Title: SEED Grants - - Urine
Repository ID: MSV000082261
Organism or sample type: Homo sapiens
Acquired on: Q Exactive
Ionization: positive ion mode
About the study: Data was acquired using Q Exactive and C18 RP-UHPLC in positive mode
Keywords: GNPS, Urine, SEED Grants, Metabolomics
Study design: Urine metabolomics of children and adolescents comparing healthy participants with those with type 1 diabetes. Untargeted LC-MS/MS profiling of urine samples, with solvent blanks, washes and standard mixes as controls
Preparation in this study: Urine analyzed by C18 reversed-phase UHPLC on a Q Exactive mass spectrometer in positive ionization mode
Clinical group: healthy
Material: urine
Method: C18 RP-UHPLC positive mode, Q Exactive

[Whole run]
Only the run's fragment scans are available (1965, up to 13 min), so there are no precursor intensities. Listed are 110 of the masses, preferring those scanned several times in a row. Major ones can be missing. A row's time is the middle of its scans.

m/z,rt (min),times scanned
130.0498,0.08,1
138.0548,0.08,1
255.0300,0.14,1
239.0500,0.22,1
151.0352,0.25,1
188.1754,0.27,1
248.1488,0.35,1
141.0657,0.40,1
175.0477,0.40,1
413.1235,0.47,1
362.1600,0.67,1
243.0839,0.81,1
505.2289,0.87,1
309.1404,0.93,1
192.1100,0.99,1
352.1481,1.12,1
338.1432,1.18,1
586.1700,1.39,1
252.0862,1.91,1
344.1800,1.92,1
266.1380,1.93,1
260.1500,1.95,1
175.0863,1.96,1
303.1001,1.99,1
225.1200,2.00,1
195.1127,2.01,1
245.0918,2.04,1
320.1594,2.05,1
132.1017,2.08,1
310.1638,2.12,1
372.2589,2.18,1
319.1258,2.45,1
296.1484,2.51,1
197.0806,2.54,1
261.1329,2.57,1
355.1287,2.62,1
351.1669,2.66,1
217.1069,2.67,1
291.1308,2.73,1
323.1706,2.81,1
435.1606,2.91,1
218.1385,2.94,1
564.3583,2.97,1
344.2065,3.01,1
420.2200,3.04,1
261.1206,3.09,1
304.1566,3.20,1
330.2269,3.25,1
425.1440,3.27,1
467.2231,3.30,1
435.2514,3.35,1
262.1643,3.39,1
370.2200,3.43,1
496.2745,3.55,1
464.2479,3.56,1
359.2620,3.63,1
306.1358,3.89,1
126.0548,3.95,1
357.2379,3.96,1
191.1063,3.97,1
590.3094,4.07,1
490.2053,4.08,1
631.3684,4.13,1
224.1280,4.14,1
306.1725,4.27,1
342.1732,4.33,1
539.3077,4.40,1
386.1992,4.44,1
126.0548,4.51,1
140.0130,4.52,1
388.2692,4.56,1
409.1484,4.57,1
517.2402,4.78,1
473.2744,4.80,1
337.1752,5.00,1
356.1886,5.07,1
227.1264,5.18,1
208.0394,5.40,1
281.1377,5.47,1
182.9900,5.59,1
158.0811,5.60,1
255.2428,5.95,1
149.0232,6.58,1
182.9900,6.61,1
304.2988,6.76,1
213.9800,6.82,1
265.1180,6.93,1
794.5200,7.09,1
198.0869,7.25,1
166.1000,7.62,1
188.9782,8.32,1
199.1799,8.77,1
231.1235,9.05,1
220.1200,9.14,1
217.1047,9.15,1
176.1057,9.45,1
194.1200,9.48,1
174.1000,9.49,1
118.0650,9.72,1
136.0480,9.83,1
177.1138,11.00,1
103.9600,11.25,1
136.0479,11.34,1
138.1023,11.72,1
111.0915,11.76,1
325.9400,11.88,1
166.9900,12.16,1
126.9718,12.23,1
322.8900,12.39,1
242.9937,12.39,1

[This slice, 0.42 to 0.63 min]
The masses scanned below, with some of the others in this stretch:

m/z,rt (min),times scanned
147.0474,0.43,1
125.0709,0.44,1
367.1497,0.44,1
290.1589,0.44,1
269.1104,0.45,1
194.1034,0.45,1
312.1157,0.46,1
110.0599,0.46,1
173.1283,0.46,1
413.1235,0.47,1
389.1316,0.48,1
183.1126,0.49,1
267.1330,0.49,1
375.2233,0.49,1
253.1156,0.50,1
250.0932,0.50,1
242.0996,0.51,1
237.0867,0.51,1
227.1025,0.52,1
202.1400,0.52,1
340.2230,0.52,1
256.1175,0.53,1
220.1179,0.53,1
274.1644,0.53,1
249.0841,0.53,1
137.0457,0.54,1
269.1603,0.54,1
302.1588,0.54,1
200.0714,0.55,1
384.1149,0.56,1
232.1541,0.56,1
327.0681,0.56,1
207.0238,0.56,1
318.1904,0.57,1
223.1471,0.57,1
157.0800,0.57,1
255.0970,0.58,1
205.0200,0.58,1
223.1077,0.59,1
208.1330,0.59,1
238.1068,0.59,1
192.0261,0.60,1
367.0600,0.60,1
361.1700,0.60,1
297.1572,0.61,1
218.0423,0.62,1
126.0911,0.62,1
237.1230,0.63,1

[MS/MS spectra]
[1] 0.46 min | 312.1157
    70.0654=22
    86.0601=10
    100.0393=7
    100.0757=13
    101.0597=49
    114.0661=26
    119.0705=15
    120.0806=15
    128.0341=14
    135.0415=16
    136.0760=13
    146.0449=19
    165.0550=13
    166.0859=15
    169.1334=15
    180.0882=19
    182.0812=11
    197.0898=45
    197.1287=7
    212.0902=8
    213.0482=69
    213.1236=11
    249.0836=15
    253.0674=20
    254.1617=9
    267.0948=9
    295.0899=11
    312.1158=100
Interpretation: Ion C11H19N3NaO6+, likely [M+Na]+ of C11H19N3O6; structure open. Another ion of the same compound would help confirm this.
Annotated peaks:
  312.1158 precursor
  295.0899 C11H16N2NaO6+ loss of NH3
  267.0948 C10H16N2NaO5+ loss of CH3NO
  253.0674 C10H14NaO6+ loss of CH5N3
  249.0836 C10H14N2NaO4+ loss of CH5NO2
  213.1236 C10H17N2O3+ loss of CH2NNaO3
  213.0482 C6H10N2NaO5+ loss of C5H9NO
  197.1287 C10H17N2O2+
  197.0898 C7H14N2NaO3+
  182.0812 C9H12NO3+
  169.1334 C9H17N2O+
  166.0859 C9H12NO2+
  165.0550 C9H9O3+
  146.0449 C5H8NO4+
  136.0760 C8H10NO+
  135.0415 C6H8NaO2+
  128.0341 C5H6NO3+
  120.0806 C8H10N+
  119.0705 C5H11O3+
  114.0661 C4H8N3O+
  101.0597 C5H9O2+
  100.0757 C5H10NO+
  100.0393 C4H6NO2+
  86.0601 C4H8NO+
  70.0654 C4H8N+

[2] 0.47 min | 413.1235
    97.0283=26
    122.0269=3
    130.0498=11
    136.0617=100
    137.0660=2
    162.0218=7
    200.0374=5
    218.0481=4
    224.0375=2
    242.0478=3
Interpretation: Ion C15H21N6O6S+, likely [M+H]+ of C15H20N6O6S; structure open. Class: 5'-deoxyribonucleosides.
Ranked candidates for C15H20N6O6S [M+H]+:
  CC(=O)NC(CSCC1OC(n2cnc3c(N)ncnc32)C(O)C1O)C(=O)O (in silico), p=22%
  not listed, p=78%
Annotated peaks:
  218.0481 C8H12NO4S+
  200.0374 C8H10NO3S+
  162.0218 C5H8NO3S+
  136.0617 C5H6N5+
  130.0498 C5H8NO3+
  97.0283 C5H5O2+

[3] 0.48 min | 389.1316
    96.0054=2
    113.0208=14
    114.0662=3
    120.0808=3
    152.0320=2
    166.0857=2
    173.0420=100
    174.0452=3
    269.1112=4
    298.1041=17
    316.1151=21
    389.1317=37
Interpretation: Ion C17H22N2NaO7+, likely [M+Na]+ of C17H22N2O7; structure open.
Ranked candidates for C17H22N2O7 [M+Na]+:
  O=C(O)C1Cc2c([nH]c3ccccc23)C(C(O)C(O)C(O)C(O)CO)N1, p=49%
  Tryptophan 2-C-mannoside, NC(Cc1c(C2OC(CO)C(O)C(O)C2O)[nH]c2ccccc12)C(=O)O, p=15%
  CCC(O)C(O)(O)C(O)(O)C1NC(C(=O)O)Cc2c1[nH]c1ccccc21, p=4%
  not listed, p=32%
Annotated peaks:
  389.1317 precursor
  316.1151 C15H19NNaO5+ loss of C2H3NO2
  298.1041 C15H17NNaO4+ loss of C2H5NO3
  269.1112 C10H18N2NaO5+
  173.0420 C5H10NaO5+
  113.0208 C3H6NaO3+

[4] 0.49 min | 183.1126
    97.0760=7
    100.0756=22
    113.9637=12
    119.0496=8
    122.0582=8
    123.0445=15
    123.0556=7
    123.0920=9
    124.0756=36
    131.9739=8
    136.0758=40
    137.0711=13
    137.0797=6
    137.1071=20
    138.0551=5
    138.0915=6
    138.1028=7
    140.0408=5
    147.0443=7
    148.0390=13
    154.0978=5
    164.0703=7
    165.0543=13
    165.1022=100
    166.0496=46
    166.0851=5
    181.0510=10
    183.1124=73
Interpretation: Ion C9H15N2O2+, likely [M+H]+ of C9H14N2O2; structure open.
Annotated peaks:
  183.1124 precursor
  166.0851 C9H12NO2+ loss of NH3
  165.1022 C9H13N2O+ loss of H2O
  138.0915 C8H12NO+ loss of CH3NO
  138.0551 C7H8NO2+ loss of C2H7N
  137.1071 C8H13N2+ loss of CH2O2
  137.0711 C7H9N2O+ loss of C2H6O
  136.0758 C8H10NO+ loss of CH5NO
  124.0756 C7H10NO+ loss of C2H5NO
  123.0920 C7H11N2+ loss of C2H4O2
  123.0556 C6H7N2O+ loss of C3H8O
  123.0445 C7H7O2+ loss of C2H8N2
  119.0496 C8H7O+
  100.0756 C5H10NO+ loss of C4H5NO
  97.0760 C5H9N2+ loss of C4H6O2

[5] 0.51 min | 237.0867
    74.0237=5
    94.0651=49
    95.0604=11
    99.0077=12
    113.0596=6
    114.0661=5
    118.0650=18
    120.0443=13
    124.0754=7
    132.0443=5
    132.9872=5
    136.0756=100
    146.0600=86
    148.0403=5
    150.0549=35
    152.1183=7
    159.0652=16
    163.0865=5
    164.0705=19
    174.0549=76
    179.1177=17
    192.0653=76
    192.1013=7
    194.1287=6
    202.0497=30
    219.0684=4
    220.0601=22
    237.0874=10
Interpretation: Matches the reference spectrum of Formylkynurenine. Formula C11H12N2O4, ion [M+H]+, structure NC(CC(=O)c1ccccc1NC=O)C(=O)O. (Organooxygen compounds).
Annotated peaks:
  237.0874 precursor
  220.0601 C11H10NO4+ loss of NH3
  202.0497 C11H8NO3+ loss of H2O + NH3
  192.0653 C10H10NO3+ loss of CH3NO
  174.0549 C10H8NO2+ loss of CH5NO2
  164.0705 C9H10NO2+ (*CC(=O)c1ccccc1NC=O)
  163.0865 C9H11N2O+ loss of C2H2O3
  150.0549 C8H8NO2+ (*C(=O)c1ccccc1NC=O)
  146.0600 C9H8NO+ loss of C2H5NO3
  136.0756 C8H10NO+
  132.0443 C8H6NO+
  120.0443 C7H6NO+ (*c1ccccc1NC=O)
  118.0650 C8H8N+
  99.0077 C4H3O3+
  94.0651 C6H8N+
  74.0237 C2H4NO2+

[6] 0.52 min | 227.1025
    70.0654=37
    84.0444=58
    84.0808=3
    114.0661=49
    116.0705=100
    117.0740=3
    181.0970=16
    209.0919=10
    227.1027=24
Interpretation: Putatively PyroGlu-Pro (C10H14N2O4, [M+H]+): O=C1CCC(C(=O)N2CCCC2C(=O)O)N1.
Annotated peaks:
  227.1027 precursor
  209.0919 C10H13N2O3+ loss of H2O
  181.0970 C9H13N2O2+ loss of CH2O2
  116.0705 C5H10NO2+
  84.0808 C5H10N+
  84.0444 C4H6NO+ (*C1CCC(=O)N1)
  70.0654 C4H8N+ pyrrolinium (proline/pyrrolidine immonium)

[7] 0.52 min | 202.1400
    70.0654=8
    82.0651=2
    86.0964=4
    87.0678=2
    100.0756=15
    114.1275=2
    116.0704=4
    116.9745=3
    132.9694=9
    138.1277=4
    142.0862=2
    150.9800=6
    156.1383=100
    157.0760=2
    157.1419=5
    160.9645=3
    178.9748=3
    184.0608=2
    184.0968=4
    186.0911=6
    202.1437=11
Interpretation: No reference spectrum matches. No confident formula.

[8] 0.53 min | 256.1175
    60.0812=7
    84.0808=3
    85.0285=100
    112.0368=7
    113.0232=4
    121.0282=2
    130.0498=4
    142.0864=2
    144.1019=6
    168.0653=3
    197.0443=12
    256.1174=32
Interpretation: The ion is C12H18NO5+.
Annotated peaks:
  256.1174 precursor
  197.0443 C9H9O5+ loss of C3H9N
  144.1019 C7H14NO2+
  113.0232 C5H5O3+
  85.0285 C4H5O2+
  60.0812 C3H10N+

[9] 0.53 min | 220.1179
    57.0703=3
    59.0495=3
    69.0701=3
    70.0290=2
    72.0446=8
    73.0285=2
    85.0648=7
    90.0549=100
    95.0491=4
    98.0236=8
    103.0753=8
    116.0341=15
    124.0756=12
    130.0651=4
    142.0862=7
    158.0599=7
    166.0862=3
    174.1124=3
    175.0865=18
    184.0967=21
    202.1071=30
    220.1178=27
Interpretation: Neutral formula C9H17NO5 ([M+H]+); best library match pantothenic acid, SMILES CC(C)(CO)C(O)C(=O)NCCC(=O)O. Belongs to Organic oxygen compounds / Organooxygen compounds.
Annotated peaks:
  220.1178 precursor
  202.1071 C9H16NO4+ loss of H2O
  184.0967 C9H14NO3+ loss of 2 H2O
  174.1124 C8H16NO3+ loss of CH2O2
  166.0862 C9H12NO2+ loss of 3 H2O
  142.0862 C7H12NO2+ loss of C2H6O3
  124.0756 C7H10NO+
  116.0341 C4H6NO3+ (*C(=O)NCCC(=O)O)
  103.0753 C5H11O2+ (*C(O)C(C)(C)CO)
  98.0236 C4H4NO2+
  95.0491 C6H7O+
  90.0549 C3H8NO2+
  85.0648 C5H9O+
  73.0285 C3H5O2+
  72.0446 C3H6NO+
  70.0290 C3H4NO+
  69.0701 C5H9+
  59.0495 C3H7O+
  57.0703 C4H9+

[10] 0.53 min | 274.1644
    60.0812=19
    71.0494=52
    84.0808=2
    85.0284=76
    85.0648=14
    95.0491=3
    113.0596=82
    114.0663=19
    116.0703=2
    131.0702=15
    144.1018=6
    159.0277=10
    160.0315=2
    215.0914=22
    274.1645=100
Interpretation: [M+H]+ of CAR 6:1;O, C13H23NO5 (rule-based lipid annotation).
Annotated peaks:
  274.1645 precursor
  215.0914 C10H15O5+ loss of C3H9N
  159.0277 C6H7O5+
  144.1018 C7H14NO2+
  131.0702 C6H11O3+
  113.0596 C6H9O2+
  85.0648 C5H9O+
  85.0284 C4H5O2+
  71.0494 C4H7O+
  60.0812 C3H10N+

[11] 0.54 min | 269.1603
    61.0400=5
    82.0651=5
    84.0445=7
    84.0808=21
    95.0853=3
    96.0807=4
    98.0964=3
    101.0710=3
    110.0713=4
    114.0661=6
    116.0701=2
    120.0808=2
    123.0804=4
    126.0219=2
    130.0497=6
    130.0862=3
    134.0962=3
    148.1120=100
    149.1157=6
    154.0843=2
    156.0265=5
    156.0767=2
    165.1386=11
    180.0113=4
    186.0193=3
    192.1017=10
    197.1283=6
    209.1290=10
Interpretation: Best formula C12H20N4O3 as [M+H]+; not identified further.
Annotated peaks:
  209.1290 C11H17N2O2+ loss of CH4N2O
  197.1283 C10H17N2O2+ loss of C2H4N2O
  192.1017 C11H14NO2+ loss of CH7N3O
  165.1386 C10H17N2+
  148.1120 C10H14N+
  130.0497 C5H8NO3+
  123.0804 C8H11O+
  114.0661 C4H8N3O+
  84.0808 C5H10N+
  84.0445 C4H6NO+
  82.0651 C5H8N+

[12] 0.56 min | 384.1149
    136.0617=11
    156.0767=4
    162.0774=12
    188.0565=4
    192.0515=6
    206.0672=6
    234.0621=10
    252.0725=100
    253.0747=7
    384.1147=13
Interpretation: [M+H]+ of S-N6-succinyladenosine (C14H17N5O8); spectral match. O=C(O)CC(Nc1ncnc2c1ncn2C1OC(CO)C(O)C1O)C(=O)O.
Annotated peaks:
  384.1147 precursor
  252.0725 C9H10N5O4+ (*n1cnc2c(NC(CC(=O)O)C(=O)O)ncnc21)
  234.0621 C9H8N5O3+
  206.0672 C8H8N5O2+
  192.0515 C7H6N5O2+
  188.0565 C8H6N5O+
  162.0774 C7H8N5+
  136.0617 C5H6N5+ protonated adenine

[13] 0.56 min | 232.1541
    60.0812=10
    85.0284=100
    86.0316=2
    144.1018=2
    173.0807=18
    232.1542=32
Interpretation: Fragments are those of a acylcarnitine. Mass fits CAR 4:0, C11H21NO4, as [M+H]+.
Annotated peaks:
  232.1542 precursor
  173.0807 C8H13O4+ loss of C3H9N
  85.0284 C4H5O2+
  60.0812 C3H10N+

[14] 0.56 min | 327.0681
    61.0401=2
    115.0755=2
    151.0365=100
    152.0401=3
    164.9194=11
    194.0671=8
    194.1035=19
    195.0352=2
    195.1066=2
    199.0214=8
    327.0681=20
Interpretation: Ion C12H16NaO9+, likely [M+Na]+ of C12H16O9; structure open. Class: Organooxygen compounds.
Ranked candidates for C12H16O9 [M+Na]+:
  CC1=C(OC2OC(C(=O)O)C(O)C(O)C2O)C(=O)C(C)O1 (in silico), p=11%
  not listed, p=89%
Annotated peaks:
  327.0681 precursor
  199.0214 C6H8NaO6+
  151.0365 C6H8NaO3+

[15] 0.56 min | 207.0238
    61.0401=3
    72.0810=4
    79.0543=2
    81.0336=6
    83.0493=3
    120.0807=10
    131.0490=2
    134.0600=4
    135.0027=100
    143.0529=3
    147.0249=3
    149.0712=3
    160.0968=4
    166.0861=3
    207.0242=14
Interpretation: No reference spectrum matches. Candidate ion formulas, none certain: C8H12ClO2S+, score 0.12. Small ions: 81.0336 C5H5O+.

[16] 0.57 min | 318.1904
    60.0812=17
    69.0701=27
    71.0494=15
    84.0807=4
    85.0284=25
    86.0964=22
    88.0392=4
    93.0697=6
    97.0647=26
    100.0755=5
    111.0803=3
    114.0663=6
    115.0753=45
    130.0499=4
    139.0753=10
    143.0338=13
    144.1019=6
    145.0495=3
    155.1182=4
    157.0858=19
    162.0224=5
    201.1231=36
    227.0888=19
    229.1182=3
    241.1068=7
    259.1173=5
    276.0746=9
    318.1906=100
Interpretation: [M+H]+ of CAR 8:1;O2, C15H27NO6 (rule-based lipid annotation). Only the carbons, unsaturation and extra oxygens of the chain are known.
Annotated peaks:
  318.1906 precursor
  259.1173 C12H19O6+ loss of C3H9N
  241.1068 C12H17O5+
  157.0858 C8H13O3+
  145.0495 C6H9O4+
  144.1019 C7H14NO2+
  143.0338 C6H7O4+
  139.0753 C8H11O2+
  130.0499 C5H8NO3+
  115.0753 C6H11O2+
  111.0803 C7H11O+
  100.0755 C5H10NO+
  97.0647 C6H9O+
  93.0697 C7H9+
  88.0392 C3H6NO2+
  86.0964 C5H12N+
  85.0284 C4H5O2+
  84.0807 C5H10N+
  71.0494 C4H7O+
  69.0701 C5H9+
  60.0812 C3H10N+

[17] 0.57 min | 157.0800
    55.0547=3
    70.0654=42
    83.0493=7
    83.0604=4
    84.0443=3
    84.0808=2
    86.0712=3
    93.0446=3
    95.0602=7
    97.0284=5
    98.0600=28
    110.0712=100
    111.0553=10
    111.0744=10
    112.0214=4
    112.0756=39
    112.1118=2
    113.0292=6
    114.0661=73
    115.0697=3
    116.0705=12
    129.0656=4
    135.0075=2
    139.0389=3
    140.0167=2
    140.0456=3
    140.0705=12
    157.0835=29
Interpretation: Tentative composition C6H10N3O2+. The selected precursor is its M+1 isotope peak.

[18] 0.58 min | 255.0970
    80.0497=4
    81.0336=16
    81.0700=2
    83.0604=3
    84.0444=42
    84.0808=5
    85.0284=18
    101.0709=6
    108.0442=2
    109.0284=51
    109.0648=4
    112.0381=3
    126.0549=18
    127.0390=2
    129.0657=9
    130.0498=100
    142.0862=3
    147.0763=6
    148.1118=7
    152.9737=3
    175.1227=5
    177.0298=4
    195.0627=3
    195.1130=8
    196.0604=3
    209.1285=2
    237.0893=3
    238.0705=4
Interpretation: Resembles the [M+H]+ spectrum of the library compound (CC=CC=CC(=O)NC(CCC(N)=O)C(=O)O, m/z 241.1183); the precursor differs by +O -H2. Ion C11H15N2O5+, neutral C11H14N2O5. Treat the relationship as a lead only.
Annotated peaks:
  238.0705 C11H12NO5+ loss of NH3
  147.0763 C5H11N2O3+
  130.0498 C5H8NO3+
  129.0657 C5H9N2O2+
  126.0549 C6H8NO2+
  109.0648 C7H9O+
  109.0284 C6H5O2+
  101.0709 C4H9N2O+
  85.0284 C4H5O2+
  84.0444 C4H6NO+
  83.0604 C4H7N2+
  81.0700 C6H9+
  81.0336 C5H5O+

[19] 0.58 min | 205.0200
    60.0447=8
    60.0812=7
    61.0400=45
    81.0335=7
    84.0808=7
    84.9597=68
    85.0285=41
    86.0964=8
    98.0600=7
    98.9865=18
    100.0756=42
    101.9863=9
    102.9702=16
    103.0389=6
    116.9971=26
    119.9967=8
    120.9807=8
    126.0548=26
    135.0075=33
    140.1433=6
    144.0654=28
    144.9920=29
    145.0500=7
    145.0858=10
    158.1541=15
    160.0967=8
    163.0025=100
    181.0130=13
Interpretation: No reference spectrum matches. No confident formula.

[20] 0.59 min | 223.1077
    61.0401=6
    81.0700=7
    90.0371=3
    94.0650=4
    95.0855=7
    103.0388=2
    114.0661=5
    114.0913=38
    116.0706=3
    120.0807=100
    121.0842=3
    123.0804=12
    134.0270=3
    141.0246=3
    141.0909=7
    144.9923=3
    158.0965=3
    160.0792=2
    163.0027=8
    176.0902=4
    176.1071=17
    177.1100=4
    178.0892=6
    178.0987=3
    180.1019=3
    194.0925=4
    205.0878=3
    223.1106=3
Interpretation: Ion C11H15N2O3+, likely [M+H]+ of C11H14N2O3; structure open.
Annotated peaks:
  141.0909 C8H13O2+ loss of C3H2N2O
  123.0804 C8H11O+
  120.0807 C8H10N+
  114.0913 C6H12NO+
  95.0855 C7H11+
  81.0700 C6H9+

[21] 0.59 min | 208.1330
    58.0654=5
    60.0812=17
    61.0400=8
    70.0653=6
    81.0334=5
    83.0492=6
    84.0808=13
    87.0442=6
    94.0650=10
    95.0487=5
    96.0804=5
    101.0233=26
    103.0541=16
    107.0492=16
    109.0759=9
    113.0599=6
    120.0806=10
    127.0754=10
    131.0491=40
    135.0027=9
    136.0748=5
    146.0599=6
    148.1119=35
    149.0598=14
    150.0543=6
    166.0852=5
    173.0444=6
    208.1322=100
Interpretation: The ion is C12H18NO2+.
Annotated peaks:
  208.1322 precursor
  166.0852 C9H12NO2+ loss of C3H6
  150.0543 C8H8NO2+ loss of C4H10
  149.0598 C9H9O2+ loss of C3H9N
  148.1119 C10H14N+ loss of C2H4O2
  146.0599 C9H8NO+
  136.0748 C8H10NO+ loss of C4H8O
  131.0491 C9H7O+
  127.0754 C7H11O2+ loss of C5H7N
  120.0806 C8H10N+ loss of C4H8O2
  113.0599 C6H9O2+ loss of C6H9N
  107.0492 C7H7O+
  103.0541 C8H7+
  96.0804 C6H10N+
  95.0487 C6H7O+
  94.0650 C6H8N+
  87.0442 C4H7O2+
  84.0808 C5H10N+
  83.0492 C5H7O+
  81.0334 C5H5O+
  70.0653 C4H8N+
  60.0812 C3H10N+
  58.0654 C3H8N+

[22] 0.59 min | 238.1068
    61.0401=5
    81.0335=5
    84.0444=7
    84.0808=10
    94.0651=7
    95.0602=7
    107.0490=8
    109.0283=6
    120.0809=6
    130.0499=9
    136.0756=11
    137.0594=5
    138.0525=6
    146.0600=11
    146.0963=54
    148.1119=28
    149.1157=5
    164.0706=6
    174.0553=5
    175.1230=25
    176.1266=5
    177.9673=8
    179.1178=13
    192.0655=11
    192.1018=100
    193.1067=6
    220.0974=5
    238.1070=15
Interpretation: Ion C12H16NO4+, likely [M+H]+ of C12H15NO4; structure open. Class: Carboxylic acids and derivatives.
Annotated peaks:
  238.1070 precursor
  220.0974 C12H14NO3+ loss of H2O
  192.1018 C11H14NO2+ loss of CH2O2
  192.0655 C10H10NO3+ loss of C2H6O
  174.0553 C10H8NO2+
  164.0706 C9H10NO2+ loss of C3H6O2
  148.1119 C10H14N+ loss of C2H2O4
  146.0963 C10H12N+ loss of C2H4O4
  146.0600 C9H8NO+ loss of C3H8O3
  137.0594 C8H9O2+
  136.0756 C8H10NO+
  130.0499 C5H8NO3+
  120.0809 C8H10N+
  109.0283 C6H5O2+
  107.0490 C7H7O+
  94.0651 C6H8N+
  84.0808 C5H10N+
  84.0444 C4H6NO+
  81.0335 C5H5O+

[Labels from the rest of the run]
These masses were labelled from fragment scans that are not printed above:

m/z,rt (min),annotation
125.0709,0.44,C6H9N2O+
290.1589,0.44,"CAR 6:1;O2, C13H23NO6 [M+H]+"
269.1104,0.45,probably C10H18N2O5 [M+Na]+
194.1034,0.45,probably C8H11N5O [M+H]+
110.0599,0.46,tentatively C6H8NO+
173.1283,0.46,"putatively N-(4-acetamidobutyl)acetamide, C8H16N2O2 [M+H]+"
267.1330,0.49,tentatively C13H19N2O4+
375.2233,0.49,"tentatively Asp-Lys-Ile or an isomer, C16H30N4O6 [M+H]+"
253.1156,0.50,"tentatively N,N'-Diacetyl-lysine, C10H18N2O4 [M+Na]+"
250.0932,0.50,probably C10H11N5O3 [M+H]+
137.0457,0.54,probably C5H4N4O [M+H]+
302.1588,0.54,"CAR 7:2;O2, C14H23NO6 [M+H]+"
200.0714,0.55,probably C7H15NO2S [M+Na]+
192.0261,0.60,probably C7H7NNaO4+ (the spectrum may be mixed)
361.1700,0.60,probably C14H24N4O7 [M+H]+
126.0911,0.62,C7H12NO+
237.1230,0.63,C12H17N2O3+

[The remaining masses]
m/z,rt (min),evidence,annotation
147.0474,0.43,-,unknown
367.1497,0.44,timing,probably [M+H]+ of the molecule that gives 389.1316 (C17H22N2O7)
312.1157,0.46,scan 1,probably C11H19N3O6 [M+Na]+
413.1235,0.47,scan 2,probably C15H20N6O6S [M+H]+
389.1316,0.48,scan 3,probably C17H22N2O7 [M+Na]+
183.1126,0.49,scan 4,probably C9H14N2O2 [M+H]+
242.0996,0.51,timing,probably [M+Na]+ of the molecule that gives 220.1179 (putatively pantothenic acid)
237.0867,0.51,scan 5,"putatively Formylkynurenine, C11H12N2O4 [M+H]+"
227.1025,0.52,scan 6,"putatively PyroGlu-Pro, C10H14N2O4 [M+H]+"
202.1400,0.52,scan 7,unknown
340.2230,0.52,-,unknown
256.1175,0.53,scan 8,C12H18NO5+
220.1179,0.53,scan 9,"putatively pantothenic acid, C9H17NO5 [M+H]+"
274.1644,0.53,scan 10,"CAR 6:1;O, C13H23NO5 [M+H]+"
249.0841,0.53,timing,probably [M+Na]+ of the molecule that gives 227.1025 (putatively PyroGlu-Pro)
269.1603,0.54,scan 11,probably C12H20N4O3 [M+H]+
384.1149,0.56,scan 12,"putatively S-N6-succinyladenosine, C14H17N5O8 [M+H]+"
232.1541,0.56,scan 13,"CAR 4:0, C11H21NO4 [M+H]+"
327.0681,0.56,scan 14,probably C12H16O9 [M+Na]+
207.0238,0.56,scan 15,unknown
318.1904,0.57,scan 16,"CAR 8:1;O2, C15H27NO6 [M+H]+"
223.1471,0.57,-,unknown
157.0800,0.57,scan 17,perhaps an isotope peak of C6H10N3O2+
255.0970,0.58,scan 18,probably C11H14N2O5 [M+H]+
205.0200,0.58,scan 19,unknown
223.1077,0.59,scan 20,probably C11H14N2O3 [M+H]+
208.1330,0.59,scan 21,C12H18NO2+
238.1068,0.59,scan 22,probably C12H15NO4 [M+H]+
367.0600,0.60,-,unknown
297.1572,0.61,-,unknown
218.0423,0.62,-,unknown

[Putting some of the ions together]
- At 0.48 min, 2 masses probably come from one molecule, C17H22N2O7: 389.1316 [M+Na]+ and 367.1497 [M+H]+.
- At 0.52 min, 2 masses probably come from one molecule, putatively PyroGlu-Pro (C10H14N2O4): 227.1025 [M+H]+ and 249.0841 [M+Na]+.
- At 0.53 min, 2 masses probably come from one molecule, putatively pantothenic acid (C9H17NO5): 220.1179 [M+H]+ and 242.0996 [M+Na]+.